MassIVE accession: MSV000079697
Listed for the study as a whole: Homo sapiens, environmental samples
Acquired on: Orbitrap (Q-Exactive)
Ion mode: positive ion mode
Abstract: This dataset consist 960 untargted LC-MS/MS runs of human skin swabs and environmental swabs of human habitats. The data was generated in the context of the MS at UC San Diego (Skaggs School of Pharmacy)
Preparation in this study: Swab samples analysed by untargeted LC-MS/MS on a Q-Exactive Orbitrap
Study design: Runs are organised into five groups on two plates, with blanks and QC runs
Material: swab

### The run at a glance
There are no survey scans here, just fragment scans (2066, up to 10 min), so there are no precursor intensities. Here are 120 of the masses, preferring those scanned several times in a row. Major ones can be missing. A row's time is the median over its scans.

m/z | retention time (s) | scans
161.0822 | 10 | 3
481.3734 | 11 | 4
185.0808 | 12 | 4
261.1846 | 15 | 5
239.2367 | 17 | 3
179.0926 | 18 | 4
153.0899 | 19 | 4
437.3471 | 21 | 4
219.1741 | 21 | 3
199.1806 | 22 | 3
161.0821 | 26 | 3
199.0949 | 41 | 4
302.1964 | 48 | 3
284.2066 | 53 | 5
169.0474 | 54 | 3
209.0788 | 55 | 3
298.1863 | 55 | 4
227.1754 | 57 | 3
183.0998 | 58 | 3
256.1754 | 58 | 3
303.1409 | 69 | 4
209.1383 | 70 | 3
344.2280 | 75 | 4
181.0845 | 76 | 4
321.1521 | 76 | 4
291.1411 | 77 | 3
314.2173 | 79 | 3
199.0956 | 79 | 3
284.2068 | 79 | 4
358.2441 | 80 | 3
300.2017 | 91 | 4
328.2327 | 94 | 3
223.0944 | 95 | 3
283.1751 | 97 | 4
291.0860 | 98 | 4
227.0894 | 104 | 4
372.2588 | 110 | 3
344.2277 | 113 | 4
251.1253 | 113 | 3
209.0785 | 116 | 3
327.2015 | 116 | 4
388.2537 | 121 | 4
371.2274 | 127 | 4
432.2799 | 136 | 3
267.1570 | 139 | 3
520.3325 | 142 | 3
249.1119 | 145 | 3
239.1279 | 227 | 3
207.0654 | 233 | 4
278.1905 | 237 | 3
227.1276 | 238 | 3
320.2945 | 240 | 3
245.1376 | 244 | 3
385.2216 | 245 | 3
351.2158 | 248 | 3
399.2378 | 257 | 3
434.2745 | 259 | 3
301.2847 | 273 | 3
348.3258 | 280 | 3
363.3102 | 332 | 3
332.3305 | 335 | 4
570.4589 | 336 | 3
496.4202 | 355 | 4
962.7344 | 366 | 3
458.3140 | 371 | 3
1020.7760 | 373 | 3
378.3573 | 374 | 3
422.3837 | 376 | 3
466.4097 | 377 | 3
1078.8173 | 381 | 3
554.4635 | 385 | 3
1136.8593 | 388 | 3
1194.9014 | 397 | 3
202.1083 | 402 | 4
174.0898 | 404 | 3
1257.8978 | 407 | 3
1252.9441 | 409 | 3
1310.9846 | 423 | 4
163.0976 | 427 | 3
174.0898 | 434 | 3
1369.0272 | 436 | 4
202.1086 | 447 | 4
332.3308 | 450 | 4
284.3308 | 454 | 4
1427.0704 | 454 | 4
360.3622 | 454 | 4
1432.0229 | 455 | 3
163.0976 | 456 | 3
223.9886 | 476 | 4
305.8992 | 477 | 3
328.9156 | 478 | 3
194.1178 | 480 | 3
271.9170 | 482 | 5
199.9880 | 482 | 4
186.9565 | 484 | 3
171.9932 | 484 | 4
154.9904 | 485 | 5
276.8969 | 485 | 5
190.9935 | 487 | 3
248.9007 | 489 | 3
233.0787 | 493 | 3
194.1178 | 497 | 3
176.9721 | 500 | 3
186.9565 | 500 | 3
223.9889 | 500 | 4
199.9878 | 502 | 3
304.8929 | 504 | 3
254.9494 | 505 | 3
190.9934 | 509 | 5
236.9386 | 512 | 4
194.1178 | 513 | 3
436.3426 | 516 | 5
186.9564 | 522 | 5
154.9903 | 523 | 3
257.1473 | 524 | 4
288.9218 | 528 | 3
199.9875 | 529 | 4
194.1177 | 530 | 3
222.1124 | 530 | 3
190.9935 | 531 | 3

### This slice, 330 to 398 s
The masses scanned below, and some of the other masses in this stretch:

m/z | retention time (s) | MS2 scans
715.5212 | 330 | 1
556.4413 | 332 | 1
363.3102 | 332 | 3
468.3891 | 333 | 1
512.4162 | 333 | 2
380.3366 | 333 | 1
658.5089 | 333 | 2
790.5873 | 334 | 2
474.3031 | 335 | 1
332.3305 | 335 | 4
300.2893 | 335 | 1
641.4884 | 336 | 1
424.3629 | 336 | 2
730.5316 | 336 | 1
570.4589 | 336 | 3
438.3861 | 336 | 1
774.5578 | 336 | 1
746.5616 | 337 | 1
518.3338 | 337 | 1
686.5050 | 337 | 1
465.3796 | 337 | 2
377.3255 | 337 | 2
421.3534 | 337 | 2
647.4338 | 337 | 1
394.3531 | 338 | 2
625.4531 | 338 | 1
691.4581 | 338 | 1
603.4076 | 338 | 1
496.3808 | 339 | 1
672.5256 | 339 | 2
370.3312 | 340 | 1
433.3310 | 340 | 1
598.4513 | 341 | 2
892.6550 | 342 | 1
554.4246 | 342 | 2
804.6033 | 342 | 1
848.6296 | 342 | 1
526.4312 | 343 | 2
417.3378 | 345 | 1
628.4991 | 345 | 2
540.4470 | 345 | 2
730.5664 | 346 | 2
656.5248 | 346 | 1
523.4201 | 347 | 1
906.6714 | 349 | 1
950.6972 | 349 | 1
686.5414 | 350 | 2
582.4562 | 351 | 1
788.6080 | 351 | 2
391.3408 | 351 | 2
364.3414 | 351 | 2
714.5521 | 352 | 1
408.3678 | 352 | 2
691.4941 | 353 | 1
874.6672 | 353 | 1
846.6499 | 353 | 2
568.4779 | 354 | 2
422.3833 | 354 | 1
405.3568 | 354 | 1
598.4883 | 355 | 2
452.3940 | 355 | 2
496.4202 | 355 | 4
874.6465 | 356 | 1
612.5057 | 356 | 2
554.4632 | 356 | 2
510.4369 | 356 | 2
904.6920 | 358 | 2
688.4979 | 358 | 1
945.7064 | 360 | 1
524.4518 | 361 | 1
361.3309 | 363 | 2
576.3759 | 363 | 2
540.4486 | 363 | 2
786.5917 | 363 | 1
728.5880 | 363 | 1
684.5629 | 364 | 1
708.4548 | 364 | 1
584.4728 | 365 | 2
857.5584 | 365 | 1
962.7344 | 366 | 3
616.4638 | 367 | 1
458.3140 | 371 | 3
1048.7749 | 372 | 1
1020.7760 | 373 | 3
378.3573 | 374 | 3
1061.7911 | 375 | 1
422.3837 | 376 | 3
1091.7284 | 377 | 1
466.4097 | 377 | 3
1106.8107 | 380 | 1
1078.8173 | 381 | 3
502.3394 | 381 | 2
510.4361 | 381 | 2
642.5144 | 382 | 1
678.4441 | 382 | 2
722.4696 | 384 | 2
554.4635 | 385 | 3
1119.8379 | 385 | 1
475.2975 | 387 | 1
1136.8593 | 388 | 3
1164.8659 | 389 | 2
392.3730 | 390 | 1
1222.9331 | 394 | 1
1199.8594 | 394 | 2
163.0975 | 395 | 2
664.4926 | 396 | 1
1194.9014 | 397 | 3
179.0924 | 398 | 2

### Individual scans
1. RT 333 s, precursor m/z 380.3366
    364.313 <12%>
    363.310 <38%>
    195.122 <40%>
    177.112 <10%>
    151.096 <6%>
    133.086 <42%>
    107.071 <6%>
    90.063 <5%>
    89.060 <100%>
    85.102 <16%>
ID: Likely 3,6,9,12-Tetraoxatetracosan-1-ol, CCCCCCCCCCCCOCCOCCOCCOCCO or a close isomer (C20H42O5, [M+NH4]+).
Peak assignments:
  85.102 = C6H13+
  107.071 = C4H11O3+
  151.096 = C6H15O4+
  195.122 = C8H19O5+
  363.310 = C20H43O5+

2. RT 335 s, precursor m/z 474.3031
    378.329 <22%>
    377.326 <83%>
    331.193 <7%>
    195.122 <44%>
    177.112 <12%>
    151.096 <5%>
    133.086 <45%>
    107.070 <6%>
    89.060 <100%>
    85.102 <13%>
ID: Small ions: 107.070 C4H11O3+, 89.060 C4H9O2+, 85.102 C6H13+. Tentative formulas, best first: C22H45NNaO8+, score 0.11. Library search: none.

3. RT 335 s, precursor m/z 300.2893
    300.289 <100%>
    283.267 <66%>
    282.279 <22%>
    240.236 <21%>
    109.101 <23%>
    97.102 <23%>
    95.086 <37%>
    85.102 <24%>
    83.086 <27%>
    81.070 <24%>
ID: Composition C18H38NO2+; not identified further. May be an in-source fragment.
Peak assignments:
  81.070 = C6H9+
  83.086 = C6H11+
  85.102 = C6H13+
  95.086 = C7H11+
  97.102 = C7H13+
  109.101 = C8H13+
  282.279 = C18H36NO+
  300.289 = C18H38NO2+ (precursor)

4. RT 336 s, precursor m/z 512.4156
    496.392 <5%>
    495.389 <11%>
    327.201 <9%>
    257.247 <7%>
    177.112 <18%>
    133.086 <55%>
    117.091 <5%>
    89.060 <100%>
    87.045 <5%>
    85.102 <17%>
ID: Likely Dodecylheptaglycol, CCCCCCCCCCCCOCCOCCOCCOCCOCCOCCOCCO or a close isomer (C26H54O8, [M+NH4]+).
Peak assignments:
  85.102 = C6H13+
  87.045 = C4H7O2+
  89.060 = C4H9O2+
  117.091 = C6H13O2+
  177.112 = C8H17O4+
  257.247 = C16H33O2+
  327.201 = C14H31O8+
  495.389 = C26H55O8+

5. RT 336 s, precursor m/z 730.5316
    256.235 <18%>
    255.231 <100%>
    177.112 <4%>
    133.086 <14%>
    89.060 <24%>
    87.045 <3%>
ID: Likely CCCCCCCCCCCCCC(=O)OCCOCCOCCOCCOCCOCCOCCOCCOCCOCCOCCO or a close isomer (C36H72O13, [M+NH4]+).
Peak assignments:
  89.060 = C4H9O2+
  255.231 = C16H31O2+

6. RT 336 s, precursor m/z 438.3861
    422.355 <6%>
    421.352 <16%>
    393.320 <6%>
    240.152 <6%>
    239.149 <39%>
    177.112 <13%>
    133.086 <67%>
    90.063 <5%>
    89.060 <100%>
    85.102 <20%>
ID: Small ions: 89.060 C4H9O2+, 85.102 C6H13+. Formula: undetermined. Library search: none.

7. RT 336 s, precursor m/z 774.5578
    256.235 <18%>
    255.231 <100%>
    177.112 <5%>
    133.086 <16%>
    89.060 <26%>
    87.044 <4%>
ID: Likely CCCCCCCCCCCCCC(=O)OCCOCCOCCOCCOCCOCCOCCOCCOCCOCCOCCOCCO or a close isomer (C38H76O14, [M+NH4]+).
Peak assignments:
  87.044 = C4H7O2+
  89.060 = C4H9O2+
  177.112 = C8H17O4+
  255.231 = C16H31O2+

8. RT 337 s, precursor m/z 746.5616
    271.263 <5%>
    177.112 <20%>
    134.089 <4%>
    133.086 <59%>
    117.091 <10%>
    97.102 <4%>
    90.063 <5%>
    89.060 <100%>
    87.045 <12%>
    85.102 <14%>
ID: [M+NH4]+ of C37H76O13; a weak lead is CCCCCCCCCCCCCOCCOCCOCCOCCOCCOCCOCCOCCOCCOCCOCCOCCO or something close to it.
Structure candidates for C37H76O13 [M+NH4]+, most likely first:
  CCCCCCCCCCCCCOCCOCCOCCOCCOCCOCCOCCOCCOCCOCCOCCOCCO, p=0.37
  CC(C)CCCCCCCCCCOCCOCCOCCOCCOCCOCCOCCOCCOCCOCCOCCOCCO, p=0.04
  something else, p=0.59
Peak assignments:
  85.102 = C6H13+
  87.045 = C4H7O2+
  89.060 = C4H9O2+
  97.102 = C7H13+
  117.091 = C6H13O2+
  177.112 = C8H17O4+
  271.263 = C17H35O2+

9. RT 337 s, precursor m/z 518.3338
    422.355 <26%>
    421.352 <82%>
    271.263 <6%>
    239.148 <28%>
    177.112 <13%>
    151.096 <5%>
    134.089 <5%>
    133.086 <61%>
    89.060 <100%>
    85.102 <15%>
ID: [M+NH4]+ of C23H48O9S; a weak lead is CCCCCCCCCCCCCOCCOCCOCCOCCOCCOS(=O)(=O)O or something close to it. Likely class: Organic sulfuric acids and derivatives.
Peak assignments:
  85.102 = C6H13+
  89.060 = C4H9O2+
  151.096 = C6H15O4+
  177.112 = C8H17O4+
  239.148 = C10H23O6+
  271.263 = C17H35O2+
  421.352 = C23H49O6+

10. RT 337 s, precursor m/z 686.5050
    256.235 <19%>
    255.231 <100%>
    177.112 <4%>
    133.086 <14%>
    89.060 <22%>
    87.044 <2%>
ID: [M+NH4]+ of C34H68O12; a weak lead is CCCCCCCCCCCCCC(=O)OCCOCCOCCOCCOCCOCCOCCOCCOCCOCCO or something close to it. Likely class: Fatty Acyls.
Peak assignments:
  89.060 = C4H9O2+
  255.231 = C16H31O2+

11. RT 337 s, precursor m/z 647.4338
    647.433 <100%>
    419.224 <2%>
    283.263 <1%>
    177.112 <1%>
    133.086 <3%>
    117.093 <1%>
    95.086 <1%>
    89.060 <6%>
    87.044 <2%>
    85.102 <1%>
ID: Likely formula C32H64O11 ([M+Na]+, ion C32H64NaO11+). This ion alone may not settle the call.
Peak assignments:
  85.102 = C6H13+
  87.044 = C4H7O2+
  89.060 = C4H9O2+
  95.086 = C7H11+
  177.112 = C8H17O4+
  283.263 = C18H35O2+
  419.224 = C18H36NaO9+
  647.433 = C32H64NaO11+ (precursor)

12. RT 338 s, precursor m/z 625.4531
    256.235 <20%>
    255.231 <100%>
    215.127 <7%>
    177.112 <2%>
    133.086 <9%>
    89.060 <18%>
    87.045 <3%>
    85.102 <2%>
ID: Comes out with scan 11, and the two masses fit one molecule, C32H64O11, as [M+Na]+ there and [M+H]+ here. Likely CCCCCCCCCCCCCC(=O)OCCOCCOCCOCCOCCOCCOCCOCCOCCO or a close isomer (C32H64O11, [M+H]+).
Peak assignments:
  89.060 = C4H9O2+
  215.127 = C11H19O4+
  255.231 = C16H31O2+

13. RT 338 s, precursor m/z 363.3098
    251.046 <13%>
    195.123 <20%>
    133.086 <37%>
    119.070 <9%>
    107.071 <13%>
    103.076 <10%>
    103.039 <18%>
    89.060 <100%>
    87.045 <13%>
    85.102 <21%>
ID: Comes out with scan 1, and the two masses fit one molecule, C20H42O5, as [M+NH4]+ there and [M+H]+ here. [M+H]+ of C20H42O5; a weak lead is 3,6,9,12-Tetraoxatetracosan-1-ol, CCCCCCCCCCCCOCCOCCOCCOCCO or something close to it.
Structure candidates for C20H42O5 [M+H]+, most likely first:
  3,6,9,12-Tetraoxatetracosan-1-ol, CCCCCCCCCCCCOCCOCCOCCOCCO, p=0.18
  2-[2-[2-[2-(3-methylundecoxy)ethoxy]ethoxy]ethoxy]ethanol, CCCCCCCCC(C)CCOCCOCCOCCOCCO, p=0.04
  something else, p=0.78
Peak assignments:
  85.102 = C6H13+
  87.045 = C4H7O2+
  103.039 = C4H7O3+
  103.076 = C5H11O2+
  107.071 = C4H11O3+
  119.070 = C5H11O3+
  195.123 = C8H19O5+

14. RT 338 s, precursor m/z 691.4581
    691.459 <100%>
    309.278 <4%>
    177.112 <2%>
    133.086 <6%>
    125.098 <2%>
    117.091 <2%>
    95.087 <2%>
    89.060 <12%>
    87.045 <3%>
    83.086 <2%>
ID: Comes out with scan 10, and together they fit one molecule, C34H68O12, as [M+NH4]+ there and [M+Na]+ here. That would make the ion C34H68NaO12+.
Peak assignments:
  83.086 = C6H11+
  87.045 = C4H7O2+
  89.060 = C4H9O2+
  117.091 = C6H13O2+
  177.112 = C8H17O4+
  691.459 = C34H68NaO12+ (precursor)

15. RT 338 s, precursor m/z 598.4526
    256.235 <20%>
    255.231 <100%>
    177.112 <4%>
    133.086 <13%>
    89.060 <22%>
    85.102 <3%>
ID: [M+NH4]+ of C30H60O10; a weak lead is CCCCCCCCCCCCCC(=O)OCCOCCOCCOCCOCCOCCOCCOCCO or something close to it. Likely class: Fatty Acyls.
Peak assignments:
  89.060 = C4H9O2+
  255.231 = C16H31O2+

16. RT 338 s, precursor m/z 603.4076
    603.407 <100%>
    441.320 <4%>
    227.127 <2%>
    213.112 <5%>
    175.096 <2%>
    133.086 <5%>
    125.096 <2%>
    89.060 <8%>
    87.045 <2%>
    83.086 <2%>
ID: Comes out with scan 15, and together they fit one molecule, C30H60O10, as [M+NH4]+ there and [M+Na]+ here. So this ion is probably C30H60NaO10+.
Peak assignments:
  83.086 = C6H11+
  87.045 = C4H7O2+
  89.060 = C4H9O2+
  125.096 = C8H13O+
  175.096 = C8H15O4+
  213.112 = C11H17O4+
  227.127 = C12H19O4+
  441.320 = C23H46NaO6+
  603.407 = C30H60NaO10+ (precursor)

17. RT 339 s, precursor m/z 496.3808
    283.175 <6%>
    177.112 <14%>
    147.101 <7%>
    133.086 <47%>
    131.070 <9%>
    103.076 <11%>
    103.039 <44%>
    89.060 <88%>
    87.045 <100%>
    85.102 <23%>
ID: Small ions: 131.070 C6H11O3+, 103.076 C5H11O2+, 103.039 C4H7O3+, 89.060 C4H9O2+, 87.045 C4H7O2+, 85.102 C6H13+. Formula: undetermined. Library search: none.

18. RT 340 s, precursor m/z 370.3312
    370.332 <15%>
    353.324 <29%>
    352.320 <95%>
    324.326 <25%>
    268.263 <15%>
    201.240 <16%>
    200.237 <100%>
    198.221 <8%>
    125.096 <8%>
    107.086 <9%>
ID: Likely formula C22H43NO3 ([M+H]+, ion C22H44NO3+).
Peak assignments:
  107.086 = C8H11+
  125.096 = C8H13O+
  198.221 = C13H28N+
  200.237 = C13H30N+
  268.263 = C17H34NO+
  324.326 = C21H42NO+
  352.320 = C22H42NO2+
  370.332 = C22H44NO3+ (precursor)

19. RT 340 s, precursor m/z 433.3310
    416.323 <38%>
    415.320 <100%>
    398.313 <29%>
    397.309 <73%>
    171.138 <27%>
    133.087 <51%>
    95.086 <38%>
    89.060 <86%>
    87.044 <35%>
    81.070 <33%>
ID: Best ion formula, uncertain: C27H45O4+.
Peak assignments:
  81.070 = C6H9+
  87.044 = C4H7O2+
  95.086 = C7H11+
  171.138 = C10H19O2+
  397.309 = C27H41O2+
  415.320 = C27H43O3+

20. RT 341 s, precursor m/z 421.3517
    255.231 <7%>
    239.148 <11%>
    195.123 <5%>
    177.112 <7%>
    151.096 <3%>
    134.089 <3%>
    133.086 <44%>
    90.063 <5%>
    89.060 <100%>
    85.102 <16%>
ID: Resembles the [M+H]+ spectrum of Laureth-5 (CCCCCCCCCCCCOCCOCCOCCOCCOCCO, m/z 407.3367); the precursor differs by +CH2. So [M+H]+ of C23H48O6. Probably one more CH2 (methylated form or homolog); the site is not known. The link is tentative.
Peak assignments:
  85.102 = C6H13+
  151.096 = C6H15O4+
  195.123 = C8H19O5+
  239.148 = C10H23O6+

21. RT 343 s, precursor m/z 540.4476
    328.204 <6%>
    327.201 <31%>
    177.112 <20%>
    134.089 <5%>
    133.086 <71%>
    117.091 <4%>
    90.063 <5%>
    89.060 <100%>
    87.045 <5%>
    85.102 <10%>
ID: [M+NH4]+ of C28H58O8; a weak lead is CCCCCCCCCCCCCCOCCOCCOCCOCCOCCOCCOCCO or something close to it.
Peak assignments:
  85.102 = C6H13+
  87.045 = C4H7O2+
  327.201 = C14H31O8+

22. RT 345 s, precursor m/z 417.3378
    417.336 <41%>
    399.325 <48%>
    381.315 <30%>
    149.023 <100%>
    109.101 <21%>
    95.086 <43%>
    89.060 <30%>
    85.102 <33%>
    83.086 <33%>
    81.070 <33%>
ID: Composition C27H45O3+; not identified further.
Peak assignments:
  81.070 = C6H9+
  83.086 = C6H11+
  85.102 = C6H13+
  95.086 = C7H11+
  109.101 = C8H13+
  149.023 = C8H5O3+
  381.315 = C27H41O+
  399.325 = C27H43O2+
  417.336 = C27H45O3+ (precursor)

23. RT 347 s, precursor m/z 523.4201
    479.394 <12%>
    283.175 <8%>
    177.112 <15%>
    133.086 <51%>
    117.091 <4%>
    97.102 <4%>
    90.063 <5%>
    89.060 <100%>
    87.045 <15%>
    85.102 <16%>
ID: Appears at about the same time as scan 21, and the two masses fit one molecule, C28H58O8, as [M+NH4]+ there and [M+H]+ here. So this ion is probably C28H59O8+.
Structure candidates for C28H58O8 [M+H]+, most likely first:
  CCCCCCCCCCCCCCOCCOCCOCCOCCOCCOCCOCCO, p=0.47
  something else, p=0.53
Peak assignments:
  85.102 = C6H13+
  87.045 = C4H7O2+
  117.091 = C6H13O2+
  283.175 = C12H27O7+
  479.394 = C26H55O7+

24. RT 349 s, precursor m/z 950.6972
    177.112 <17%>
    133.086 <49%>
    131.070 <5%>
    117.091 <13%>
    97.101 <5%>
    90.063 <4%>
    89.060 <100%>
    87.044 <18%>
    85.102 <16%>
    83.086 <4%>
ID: Likely formula C47H96O17 ([M+NH4]+, ion C47H100NO17+).
Structure candidates for C47H96O17 [M+NH4]+, most likely first:
  CCCCCCCCCCCCCCCOCCOCCOCCOCCOCCOCCOCCOCCOCCOCCOCCOCCOCCOCCOCCOCCO, p=0.29
  something else, p=0.71
Peak assignments:
  85.102 = C6H13+
  87.044 = C4H7O2+
  89.060 = C4H9O2+
  97.101 = C7H13+
  117.091 = C6H13O2+
  131.070 = C6H11O3+
  177.112 = C8H17O4+

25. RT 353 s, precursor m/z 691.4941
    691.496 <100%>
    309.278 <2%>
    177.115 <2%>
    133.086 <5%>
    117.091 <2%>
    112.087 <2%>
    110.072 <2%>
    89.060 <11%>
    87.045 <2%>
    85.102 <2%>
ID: [M+Na]+ of C35H72O11; a weak lead is CCCCCCCCCCCCCCCOCCOCCOCCOCCOCCOCCOCCOCCOCCOCCO or something close to it. This ion alone may not settle the call.
Peak assignments:
  85.102 = C6H13+
  87.045 = C4H7O2+
  89.060 = C4H9O2+
  117.091 = C6H13O2+
  309.278 = C20H37O2+
  691.496 = C35H72NaO11+ (precursor)

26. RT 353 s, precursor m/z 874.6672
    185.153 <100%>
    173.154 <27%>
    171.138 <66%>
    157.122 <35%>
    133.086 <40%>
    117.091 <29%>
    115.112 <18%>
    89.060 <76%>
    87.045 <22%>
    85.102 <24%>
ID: Small ions: 117.091 C6H13O2+, 115.112 C7H15O+, 89.060 C4H9O2+, 87.045 C4H7O2+, 85.102 C6H13+. Formula: undetermined. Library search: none.

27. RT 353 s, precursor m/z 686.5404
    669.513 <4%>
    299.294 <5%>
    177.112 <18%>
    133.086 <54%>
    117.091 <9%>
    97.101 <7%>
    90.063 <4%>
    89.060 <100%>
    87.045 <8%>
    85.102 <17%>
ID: Comes out with scan 25, and the two masses fit one molecule, C35H72O11, as [M+Na]+ there and [M+NH4]+ here. [M+NH4]+ of C35H72O11; a weak lead is CCCCCCCCCCCCCCCOCCOCCOCCOCCOCCOCCOCCOCCOCCOCCO or something close to it.
Peak assignments:
  85.102 = C6H13+
  87.045 = C4H7O2+
  89.060 = C4H9O2+
  97.101 = C7H13+
  117.091 = C6H13O2+
  177.112 = C8H17O4+
  299.294 = C19H39O2+
  669.513 = C35H73O11+

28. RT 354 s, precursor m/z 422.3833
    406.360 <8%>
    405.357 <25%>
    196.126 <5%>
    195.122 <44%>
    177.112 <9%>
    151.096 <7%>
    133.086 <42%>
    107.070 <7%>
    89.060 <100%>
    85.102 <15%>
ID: [M+NH4]+ of C23H48O5; a weak lead is 2-[2-[2-(2-pentadecoxyethoxy)ethoxy]ethoxy]ethanol, CCCCCCCCCCCCCCCOCCOCCOCCOCCO or something close to it.
Peak assignments:
  85.102 = C6H13+
  107.070 = C4H11O3+
  151.096 = C6H15O4+
  195.122 = C8H19O5+
  405.357 = C23H49O5+

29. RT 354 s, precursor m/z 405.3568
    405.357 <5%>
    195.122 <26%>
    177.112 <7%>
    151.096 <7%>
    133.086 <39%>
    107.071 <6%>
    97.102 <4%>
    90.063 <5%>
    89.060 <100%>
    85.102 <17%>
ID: Elutes with scan 28, and the two masses fit one molecule, C23H48O5, as [M+NH4]+ there and [M+H]+ here. The ion is then C23H49O5+.
Peak assignments:
  85.102 = C6H13+
  107.071 = C4H11O3+
  151.096 = C6H15O4+
  195.122 = C8H19O5+
  405.357 = C23H49O5+ (precursor)

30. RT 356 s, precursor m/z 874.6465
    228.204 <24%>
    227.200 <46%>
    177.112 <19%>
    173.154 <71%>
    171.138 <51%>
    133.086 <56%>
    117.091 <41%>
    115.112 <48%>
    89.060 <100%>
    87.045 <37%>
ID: Likely formula C44H88O15 ([M+NH4]+, ion C44H92NO15+). This scan alone may not settle the call.
Structure candidates for C44H88O15 [M+NH4]+, most likely first:
  CCCCCCCCCCCCCCCCCC(=O)OCCOCCOCCOCCOCCOCCOCCOCCOCCOCCOCCOCCOCCO (in silico), p=0.16
  something else, p=0.84
Peak assignments:
  87.045 = C4H7O2+
  89.060 = C4H9O2+
  115.112 = C7H15O+
  117.091 = C6H13O2+
  171.138 = C10H19O2+
  173.154 = C10H21O2+
  177.112 = C8H17O4+
  227.200 = C14H27O2+

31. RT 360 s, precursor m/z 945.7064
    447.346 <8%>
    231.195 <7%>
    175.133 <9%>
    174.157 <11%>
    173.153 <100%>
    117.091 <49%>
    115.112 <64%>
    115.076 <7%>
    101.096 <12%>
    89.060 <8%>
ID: Best ion formula, uncertain: C49H101O16+. This ion alone may not settle the call.
Peak assignments:
  89.060 = C4H9O2+
  101.096 = C6H13O+
  115.076 = C6H11O2+
  115.112 = C7H15O+
  117.091 = C6H13O2+
  173.153 = C10H21O2+
  175.133 = C9H19O3+
  231.195 = C13H27O3+
  447.346 = C28H47O4+

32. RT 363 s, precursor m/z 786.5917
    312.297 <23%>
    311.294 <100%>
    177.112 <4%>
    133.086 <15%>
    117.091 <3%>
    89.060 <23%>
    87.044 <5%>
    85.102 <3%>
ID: [M+NH4]+ of C40H80O13; a weak lead is CCCCCCCCCCCCCCCCCC(=O)OCCOCCOCCOCCOCCOCCOCCOCCOCCOCCOCCO or something close to it.
Peak assignments:
  87.044 = C4H7O2+
  89.060 = C4H9O2+
  177.112 = C8H17O4+
  311.294 = C20H39O2+

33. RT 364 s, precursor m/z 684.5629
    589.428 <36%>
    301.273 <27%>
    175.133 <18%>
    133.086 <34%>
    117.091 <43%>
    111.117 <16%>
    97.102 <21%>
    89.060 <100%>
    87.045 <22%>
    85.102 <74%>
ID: Likely formula C36H74O10 ([M+NH4]+, ion C36H78NO10+).
Peak assignments:
  85.102 = C6H13+
  87.045 = C4H7O2+
  97.102 = C7H13+
  111.117 = C8H15+
  117.091 = C6H13O2+
  175.133 = C9H19O3+
  301.273 = C18H37O3+

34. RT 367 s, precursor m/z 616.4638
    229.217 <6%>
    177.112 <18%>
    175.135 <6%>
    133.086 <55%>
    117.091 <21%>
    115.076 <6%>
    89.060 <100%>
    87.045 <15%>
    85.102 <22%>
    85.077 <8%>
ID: Likely formula C30H62O11 ([M+NH4]+, ion C30H66NO11+).
Structure candidates for C30H62O11 [M+NH4]+, most likely first:
  CCCCCCCCCCOCCOCCOCCOCCOCCOCCOCCOCCOCCOCCO, p=0.46
  something else, p=0.54
Peak assignments:
  85.102 = C6H13+
  87.045 = C4H7O2+
  89.060 = C4H9O2+
  115.076 = C6H11O2+
  117.091 = C6H13O2+
  177.112 = C8H17O4+
  229.217 = C14H29O2+

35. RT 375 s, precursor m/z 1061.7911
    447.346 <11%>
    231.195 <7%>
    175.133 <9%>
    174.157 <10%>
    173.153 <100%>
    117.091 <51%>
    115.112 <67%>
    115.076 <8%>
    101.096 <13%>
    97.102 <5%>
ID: Small ions: 117.091 C6H13O2+, 115.112 C7H15O+, 115.076 C6H11O2+, 101.096 C6H13O+, 97.102 C7H13+. Formula: undetermined. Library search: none.

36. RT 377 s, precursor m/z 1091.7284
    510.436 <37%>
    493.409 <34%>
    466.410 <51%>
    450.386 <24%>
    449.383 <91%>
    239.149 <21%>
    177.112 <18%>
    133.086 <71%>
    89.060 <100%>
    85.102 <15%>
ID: Small ions: 89.060 C4H9O2+, 85.102 C6H13+. Formula: undetermined. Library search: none.

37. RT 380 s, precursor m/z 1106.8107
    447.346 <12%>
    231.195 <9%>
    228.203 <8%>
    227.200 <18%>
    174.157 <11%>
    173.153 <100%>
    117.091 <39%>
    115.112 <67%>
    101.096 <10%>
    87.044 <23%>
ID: Best ion formula, uncertain: C56H116NO19+. This ion alone may not settle the call.
Peak assignments:
  87.044 = C4H7O2+
  101.096 = C6H13O+
  115.112 = C7H15O+
  117.091 = C6H13O2+
  173.153 = C10H21O2+
  227.200 = C14H27O2+
  231.195 = C13H27O3+
  447.346 = C28H47O4+

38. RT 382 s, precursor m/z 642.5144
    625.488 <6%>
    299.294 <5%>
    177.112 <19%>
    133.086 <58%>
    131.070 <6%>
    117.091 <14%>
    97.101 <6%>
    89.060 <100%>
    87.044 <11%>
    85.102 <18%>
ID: Composition C33H72NO10+; not identified further.
Peak assignments:
  85.102 = C6H13+
  87.044 = C4H7O2+
  89.060 = C4H9O2+
  97.101 = C7H13+
  117.091 = C6H13O2+
  131.070 = C6H11O3+
  177.112 = C8H17O4+
  299.294 = C19H39O2+
  625.488 = C33H69O10+

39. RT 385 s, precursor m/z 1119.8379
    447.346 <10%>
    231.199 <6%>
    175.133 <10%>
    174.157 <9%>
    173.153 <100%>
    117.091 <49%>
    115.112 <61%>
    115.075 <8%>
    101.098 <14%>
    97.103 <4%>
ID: Small ions: 117.091 C6H13O2+, 115.112 C7H15O+, 115.075 C6H11O2+. Formula: undetermined. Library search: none.

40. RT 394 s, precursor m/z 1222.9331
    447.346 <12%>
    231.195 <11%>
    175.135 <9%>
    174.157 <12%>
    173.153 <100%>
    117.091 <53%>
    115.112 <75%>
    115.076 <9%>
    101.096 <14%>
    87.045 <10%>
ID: Small ions: 117.091 C6H13O2+, 115.112 C7H15O+, 101.096 C6H13O+. Formula: undetermined. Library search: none.

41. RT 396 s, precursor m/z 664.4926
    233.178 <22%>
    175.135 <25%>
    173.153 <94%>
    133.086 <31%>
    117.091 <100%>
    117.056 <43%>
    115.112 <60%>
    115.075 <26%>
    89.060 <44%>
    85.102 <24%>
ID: Small ions: 117.091 C6H13O2+, 115.112 C7H15O+, 115.075 C6H11O2+, 89.060 C4H9O2+. Formula: undetermined. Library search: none.

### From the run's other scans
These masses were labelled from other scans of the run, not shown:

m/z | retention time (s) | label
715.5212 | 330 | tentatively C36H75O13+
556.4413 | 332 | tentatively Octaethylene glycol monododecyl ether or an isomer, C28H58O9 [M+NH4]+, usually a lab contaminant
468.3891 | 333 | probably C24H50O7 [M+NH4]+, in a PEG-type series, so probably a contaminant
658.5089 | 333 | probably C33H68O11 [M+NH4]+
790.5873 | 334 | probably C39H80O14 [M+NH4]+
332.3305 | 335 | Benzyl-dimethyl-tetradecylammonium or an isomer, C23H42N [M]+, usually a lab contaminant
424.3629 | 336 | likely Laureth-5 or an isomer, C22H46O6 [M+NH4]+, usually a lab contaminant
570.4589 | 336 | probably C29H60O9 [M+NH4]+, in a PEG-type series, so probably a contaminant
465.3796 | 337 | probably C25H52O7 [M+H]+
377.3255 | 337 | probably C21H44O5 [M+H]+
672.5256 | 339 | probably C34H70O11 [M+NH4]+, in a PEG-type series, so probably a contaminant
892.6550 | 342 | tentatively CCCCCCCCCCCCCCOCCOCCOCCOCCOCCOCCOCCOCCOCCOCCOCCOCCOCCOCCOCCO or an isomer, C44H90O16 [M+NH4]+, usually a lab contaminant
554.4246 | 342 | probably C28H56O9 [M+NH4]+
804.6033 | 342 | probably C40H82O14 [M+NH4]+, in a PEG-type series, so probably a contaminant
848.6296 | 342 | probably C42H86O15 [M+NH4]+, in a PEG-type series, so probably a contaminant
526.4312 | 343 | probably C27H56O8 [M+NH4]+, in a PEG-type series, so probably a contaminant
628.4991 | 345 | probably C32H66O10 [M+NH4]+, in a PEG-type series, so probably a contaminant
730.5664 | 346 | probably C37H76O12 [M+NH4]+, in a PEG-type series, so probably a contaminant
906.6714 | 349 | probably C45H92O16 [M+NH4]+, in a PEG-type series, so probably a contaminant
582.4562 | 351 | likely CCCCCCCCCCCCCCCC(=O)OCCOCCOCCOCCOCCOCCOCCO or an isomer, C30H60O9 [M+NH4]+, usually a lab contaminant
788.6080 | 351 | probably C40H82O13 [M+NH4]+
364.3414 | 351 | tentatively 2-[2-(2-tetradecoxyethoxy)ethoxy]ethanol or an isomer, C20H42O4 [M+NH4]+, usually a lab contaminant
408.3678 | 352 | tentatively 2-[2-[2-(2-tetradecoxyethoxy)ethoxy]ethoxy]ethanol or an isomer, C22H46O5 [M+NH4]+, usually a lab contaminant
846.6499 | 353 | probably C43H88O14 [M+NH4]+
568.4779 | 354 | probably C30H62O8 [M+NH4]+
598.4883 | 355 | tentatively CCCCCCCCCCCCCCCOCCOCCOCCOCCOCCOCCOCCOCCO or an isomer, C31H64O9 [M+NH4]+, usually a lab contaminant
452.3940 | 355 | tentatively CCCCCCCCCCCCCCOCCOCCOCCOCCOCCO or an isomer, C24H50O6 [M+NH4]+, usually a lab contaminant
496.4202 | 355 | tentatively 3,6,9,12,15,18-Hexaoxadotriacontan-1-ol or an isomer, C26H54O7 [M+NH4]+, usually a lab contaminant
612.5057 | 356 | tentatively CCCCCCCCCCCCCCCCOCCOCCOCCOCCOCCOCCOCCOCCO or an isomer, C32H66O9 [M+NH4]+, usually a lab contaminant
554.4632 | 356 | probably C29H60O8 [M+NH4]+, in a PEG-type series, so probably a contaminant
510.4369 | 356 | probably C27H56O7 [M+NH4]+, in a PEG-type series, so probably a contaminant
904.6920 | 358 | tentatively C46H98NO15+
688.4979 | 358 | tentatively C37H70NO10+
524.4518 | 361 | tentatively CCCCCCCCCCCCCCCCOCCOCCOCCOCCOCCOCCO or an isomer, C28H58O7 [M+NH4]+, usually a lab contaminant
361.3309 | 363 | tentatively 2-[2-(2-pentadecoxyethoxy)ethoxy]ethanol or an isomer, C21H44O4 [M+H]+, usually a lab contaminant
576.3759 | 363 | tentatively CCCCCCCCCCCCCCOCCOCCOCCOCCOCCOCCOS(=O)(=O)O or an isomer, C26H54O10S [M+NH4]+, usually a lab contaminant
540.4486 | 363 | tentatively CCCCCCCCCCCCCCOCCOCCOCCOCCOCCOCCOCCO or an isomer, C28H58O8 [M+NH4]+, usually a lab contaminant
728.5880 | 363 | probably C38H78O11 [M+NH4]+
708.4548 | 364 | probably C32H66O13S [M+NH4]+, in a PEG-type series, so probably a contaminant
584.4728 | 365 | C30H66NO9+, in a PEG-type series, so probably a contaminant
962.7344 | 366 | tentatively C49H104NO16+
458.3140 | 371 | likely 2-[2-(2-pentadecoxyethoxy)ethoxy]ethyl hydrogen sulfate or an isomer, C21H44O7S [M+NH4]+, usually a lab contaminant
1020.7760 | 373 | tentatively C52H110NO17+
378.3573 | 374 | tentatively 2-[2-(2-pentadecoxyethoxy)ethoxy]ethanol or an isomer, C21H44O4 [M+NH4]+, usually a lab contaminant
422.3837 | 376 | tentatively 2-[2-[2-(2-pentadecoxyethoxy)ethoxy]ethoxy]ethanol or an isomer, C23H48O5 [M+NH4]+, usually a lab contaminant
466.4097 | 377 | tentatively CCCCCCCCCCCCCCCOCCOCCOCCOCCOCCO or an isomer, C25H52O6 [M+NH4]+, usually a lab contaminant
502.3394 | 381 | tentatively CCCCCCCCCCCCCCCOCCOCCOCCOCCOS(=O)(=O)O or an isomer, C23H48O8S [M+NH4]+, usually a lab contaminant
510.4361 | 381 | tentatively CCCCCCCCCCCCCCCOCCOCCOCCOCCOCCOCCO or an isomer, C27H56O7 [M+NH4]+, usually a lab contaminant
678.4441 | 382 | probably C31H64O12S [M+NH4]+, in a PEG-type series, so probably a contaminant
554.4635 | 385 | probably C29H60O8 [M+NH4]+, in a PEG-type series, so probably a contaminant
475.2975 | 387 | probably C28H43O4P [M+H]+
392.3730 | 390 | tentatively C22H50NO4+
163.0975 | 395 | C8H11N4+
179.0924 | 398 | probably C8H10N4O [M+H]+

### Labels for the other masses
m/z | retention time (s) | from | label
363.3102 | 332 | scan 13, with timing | probably [M+H]+ of the molecule that gives 380.3366 (likely 3,6,9,12-Tetraoxatetracosan-1-ol or an isomer), usually a lab contaminant
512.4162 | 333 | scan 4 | likely Dodecylheptaglycol or an isomer, C26H54O8 [M+NH4]+, usually a lab contaminant
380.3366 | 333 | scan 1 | likely 3,6,9,12-Tetraoxatetracosan-1-ol or an isomer, C20H42O5 [M+NH4]+, usually a lab contaminant
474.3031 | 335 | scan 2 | not assigned
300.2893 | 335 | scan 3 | C18H38NO2+
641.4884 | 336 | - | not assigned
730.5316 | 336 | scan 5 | likely CCCCCCCCCCCCCC(=O)OCCOCCOCCOCCOCCOCCOCCOCCOCCOCCOCCO or an isomer, C36H72O13 [M+NH4]+, usually a lab contaminant
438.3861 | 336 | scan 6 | not assigned
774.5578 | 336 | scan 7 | likely CCCCCCCCCCCCCC(=O)OCCOCCOCCOCCOCCOCCOCCOCCOCCOCCOCCOCCO or an isomer, C38H76O14 [M+NH4]+, usually a lab contaminant
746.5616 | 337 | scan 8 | tentatively CCCCCCCCCCCCCOCCOCCOCCOCCOCCOCCOCCOCCOCCOCCOCCOCCO or an isomer, C37H76O13 [M+NH4]+, usually a lab contaminant
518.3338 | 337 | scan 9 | tentatively CCCCCCCCCCCCCOCCOCCOCCOCCOCCOS(=O)(=O)O or an isomer, C23H48O9S [M+NH4]+, usually a lab contaminant
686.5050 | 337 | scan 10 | tentatively CCCCCCCCCCCCCC(=O)OCCOCCOCCOCCOCCOCCOCCOCCOCCOCCO or an isomer, C34H68O12 [M+NH4]+, usually a lab contaminant
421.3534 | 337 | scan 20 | probably C23H48O6 [M+H]+
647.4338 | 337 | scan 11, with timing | probably [M+Na]+ of the molecule that gives 625.4531 (C32H64O11), usually a lab contaminant
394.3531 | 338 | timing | probably [M+NH4]+ of the molecule that gives 377.3255 (C21H44O5)
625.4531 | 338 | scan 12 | likely CCCCCCCCCCCCCC(=O)OCCOCCOCCOCCOCCOCCOCCOCCOCCO or an isomer, C32H64O11 [M+H]+, usually a lab contaminant
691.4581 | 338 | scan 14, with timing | probably [M+Na]+ of the molecule that gives 686.5050 (C34H68O12), usually a lab contaminant
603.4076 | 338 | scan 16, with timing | probably [M+Na]+ of the molecule that gives 598.4513 (tentatively CCCCCCCCCCCCCC(=O)OCCOCCOCCOCCOCCOCCOCCOCCO or an isomer), usually a lab contaminant
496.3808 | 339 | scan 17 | not assigned
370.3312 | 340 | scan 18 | probably C22H43NO3 [M+H]+
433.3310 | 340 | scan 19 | tentatively C27H45O4+
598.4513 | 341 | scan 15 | tentatively CCCCCCCCCCCCCC(=O)OCCOCCOCCOCCOCCOCCOCCOCCO or an isomer, C30H60O10 [M+NH4]+, usually a lab contaminant
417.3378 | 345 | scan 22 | C27H45O3+
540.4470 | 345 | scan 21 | tentatively CCCCCCCCCCCCCCOCCOCCOCCOCCOCCOCCOCCO or an isomer, C28H58O8 [M+NH4]+, usually a lab contaminant
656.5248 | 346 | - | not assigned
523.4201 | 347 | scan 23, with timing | probably [M+H]+ of the molecule that gives 540.4470 (tentatively CCCCCCCCCCCCCCOCCOCCOCCOCCOCCOCCOCCO or an isomer), usually a lab contaminant
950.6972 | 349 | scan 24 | probably C47H96O17 [M+NH4]+, in a PEG-type series, so probably a contaminant
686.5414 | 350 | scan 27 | tentatively CCCCCCCCCCCCCCCOCCOCCOCCOCCOCCOCCOCCOCCOCCOCCO or an isomer, C35H72O11 [M+NH4]+, usually a lab contaminant
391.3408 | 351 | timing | probably [M+H]+ of the molecule that gives 408.3678 (C22H46O5), usually a lab contaminant
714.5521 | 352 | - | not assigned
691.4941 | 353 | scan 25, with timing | probably [M+Na]+ of the molecule that gives 686.5414 (C35H72O11), usually a lab contaminant
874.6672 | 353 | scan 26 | not assigned
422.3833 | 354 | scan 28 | tentatively 2-[2-[2-(2-pentadecoxyethoxy)ethoxy]ethoxy]ethanol or an isomer, C23H48O5 [M+NH4]+, usually a lab contaminant
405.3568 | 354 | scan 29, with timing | probably [M+H]+ of the molecule that gives 422.3833 (C23H48O5), usually a lab contaminant
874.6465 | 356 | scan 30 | probably C44H88O15 [M+NH4]+
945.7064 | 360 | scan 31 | tentatively C49H101O16+
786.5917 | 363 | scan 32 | tentatively CCCCCCCCCCCCCCCCCC(=O)OCCOCCOCCOCCOCCOCCOCCOCCOCCOCCOCCO or an isomer, C40H80O13 [M+NH4]+, usually a lab contaminant
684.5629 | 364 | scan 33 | probably C36H74O10 [M+NH4]+
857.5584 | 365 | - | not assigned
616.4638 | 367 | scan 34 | probably C30H62O11 [M+NH4]+
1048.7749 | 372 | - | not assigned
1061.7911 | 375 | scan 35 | not assigned
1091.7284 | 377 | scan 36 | not assigned
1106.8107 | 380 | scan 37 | tentatively C56H116NO19+
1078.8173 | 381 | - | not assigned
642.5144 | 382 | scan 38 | C33H72NO10+, in a PEG-type series, so probably a contaminant
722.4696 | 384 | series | probably a PEG-type polymer or detergent, one of a series 44.026 Da apart in neutral mass
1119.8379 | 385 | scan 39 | not assigned
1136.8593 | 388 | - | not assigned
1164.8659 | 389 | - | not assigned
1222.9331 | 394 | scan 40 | not assigned
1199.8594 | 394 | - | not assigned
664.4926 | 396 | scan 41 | not assigned
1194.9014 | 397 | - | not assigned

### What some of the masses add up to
- At 333 s, 2 masses probably come from one molecule, likely 3,6,9,12-Tetraoxatetracosan-1-ol or an isomer (C20H42O5), usually a lab contaminant: 380.3366 [M+NH4]+ and 363.3102 [M+H]+.
- At 337 s, 2 masses probably come from one molecule, tentatively CCCCCCCCCCCCCC(=O)OCCOCCOCCOCCOCCOCCOCCOCCOCCOCCO or an isomer (C34H68O12), usually a lab contaminant: 686.5050 [M+NH4]+ and 691.4581 [M+Na]+.
- At 337 s, 2 masses probably come from one molecule, C21H44O5: 377.3255 [M+H]+ and 394.3531 [M+NH4]+.
- At 338 s, 2 masses probably come from one molecule, likely CCCCCCCCCCCCCC(=O)OCCOCCOCCOCCOCCOCCOCCOCCOCCO or an isomer (C32H64O11), usually a lab contaminant: 625.4531 [M+H]+ and 647.4338 [M+Na]+.
- At 341 s, 2 masses probably come from one molecule, tentatively CCCCCCCCCCCCCC(=O)OCCOCCOCCOCCOCCOCCOCCOCCO or an isomer (C30H60O10), usually a lab contaminant: 598.4513 [M+NH4]+ and 603.4076 [M+Na]+.
- At 345 s, 2 masses probably come from one molecule, tentatively CCCCCCCCCCCCCCOCCOCCOCCOCCOCCOCCOCCO or an isomer (C28H58O8), usually a lab contaminant: 540.4470 [M+NH4]+ and 523.4201 [M+H]+.
- At 350 s, 2 masses probably come from one molecule, tentatively CCCCCCCCCCCCCCCOCCOCCOCCOCCOCCOCCOCCOCCOCCOCCO or an isomer (C35H72O11), usually a lab contaminant: 686.5414 [M+NH4]+ and 691.4941 [M+Na]+.
- At 352 s, 2 masses probably come from one molecule, tentatively 2-[2-[2-(2-tetradecoxyethoxy)ethoxy]ethoxy]ethanol or an isomer (C22H46O5), usually a lab contaminant: 408.3678 [M+NH4]+ and 391.3408 [M+H]+.
- At 354 s, 2 masses probably come from one molecule, tentatively 2-[2-[2-(2-pentadecoxyethoxy)ethoxy]ethoxy]ethanol or an isomer (C23H48O5), usually a lab contaminant: 422.3833 [M+NH4]+ and 405.3568 [M+H]+.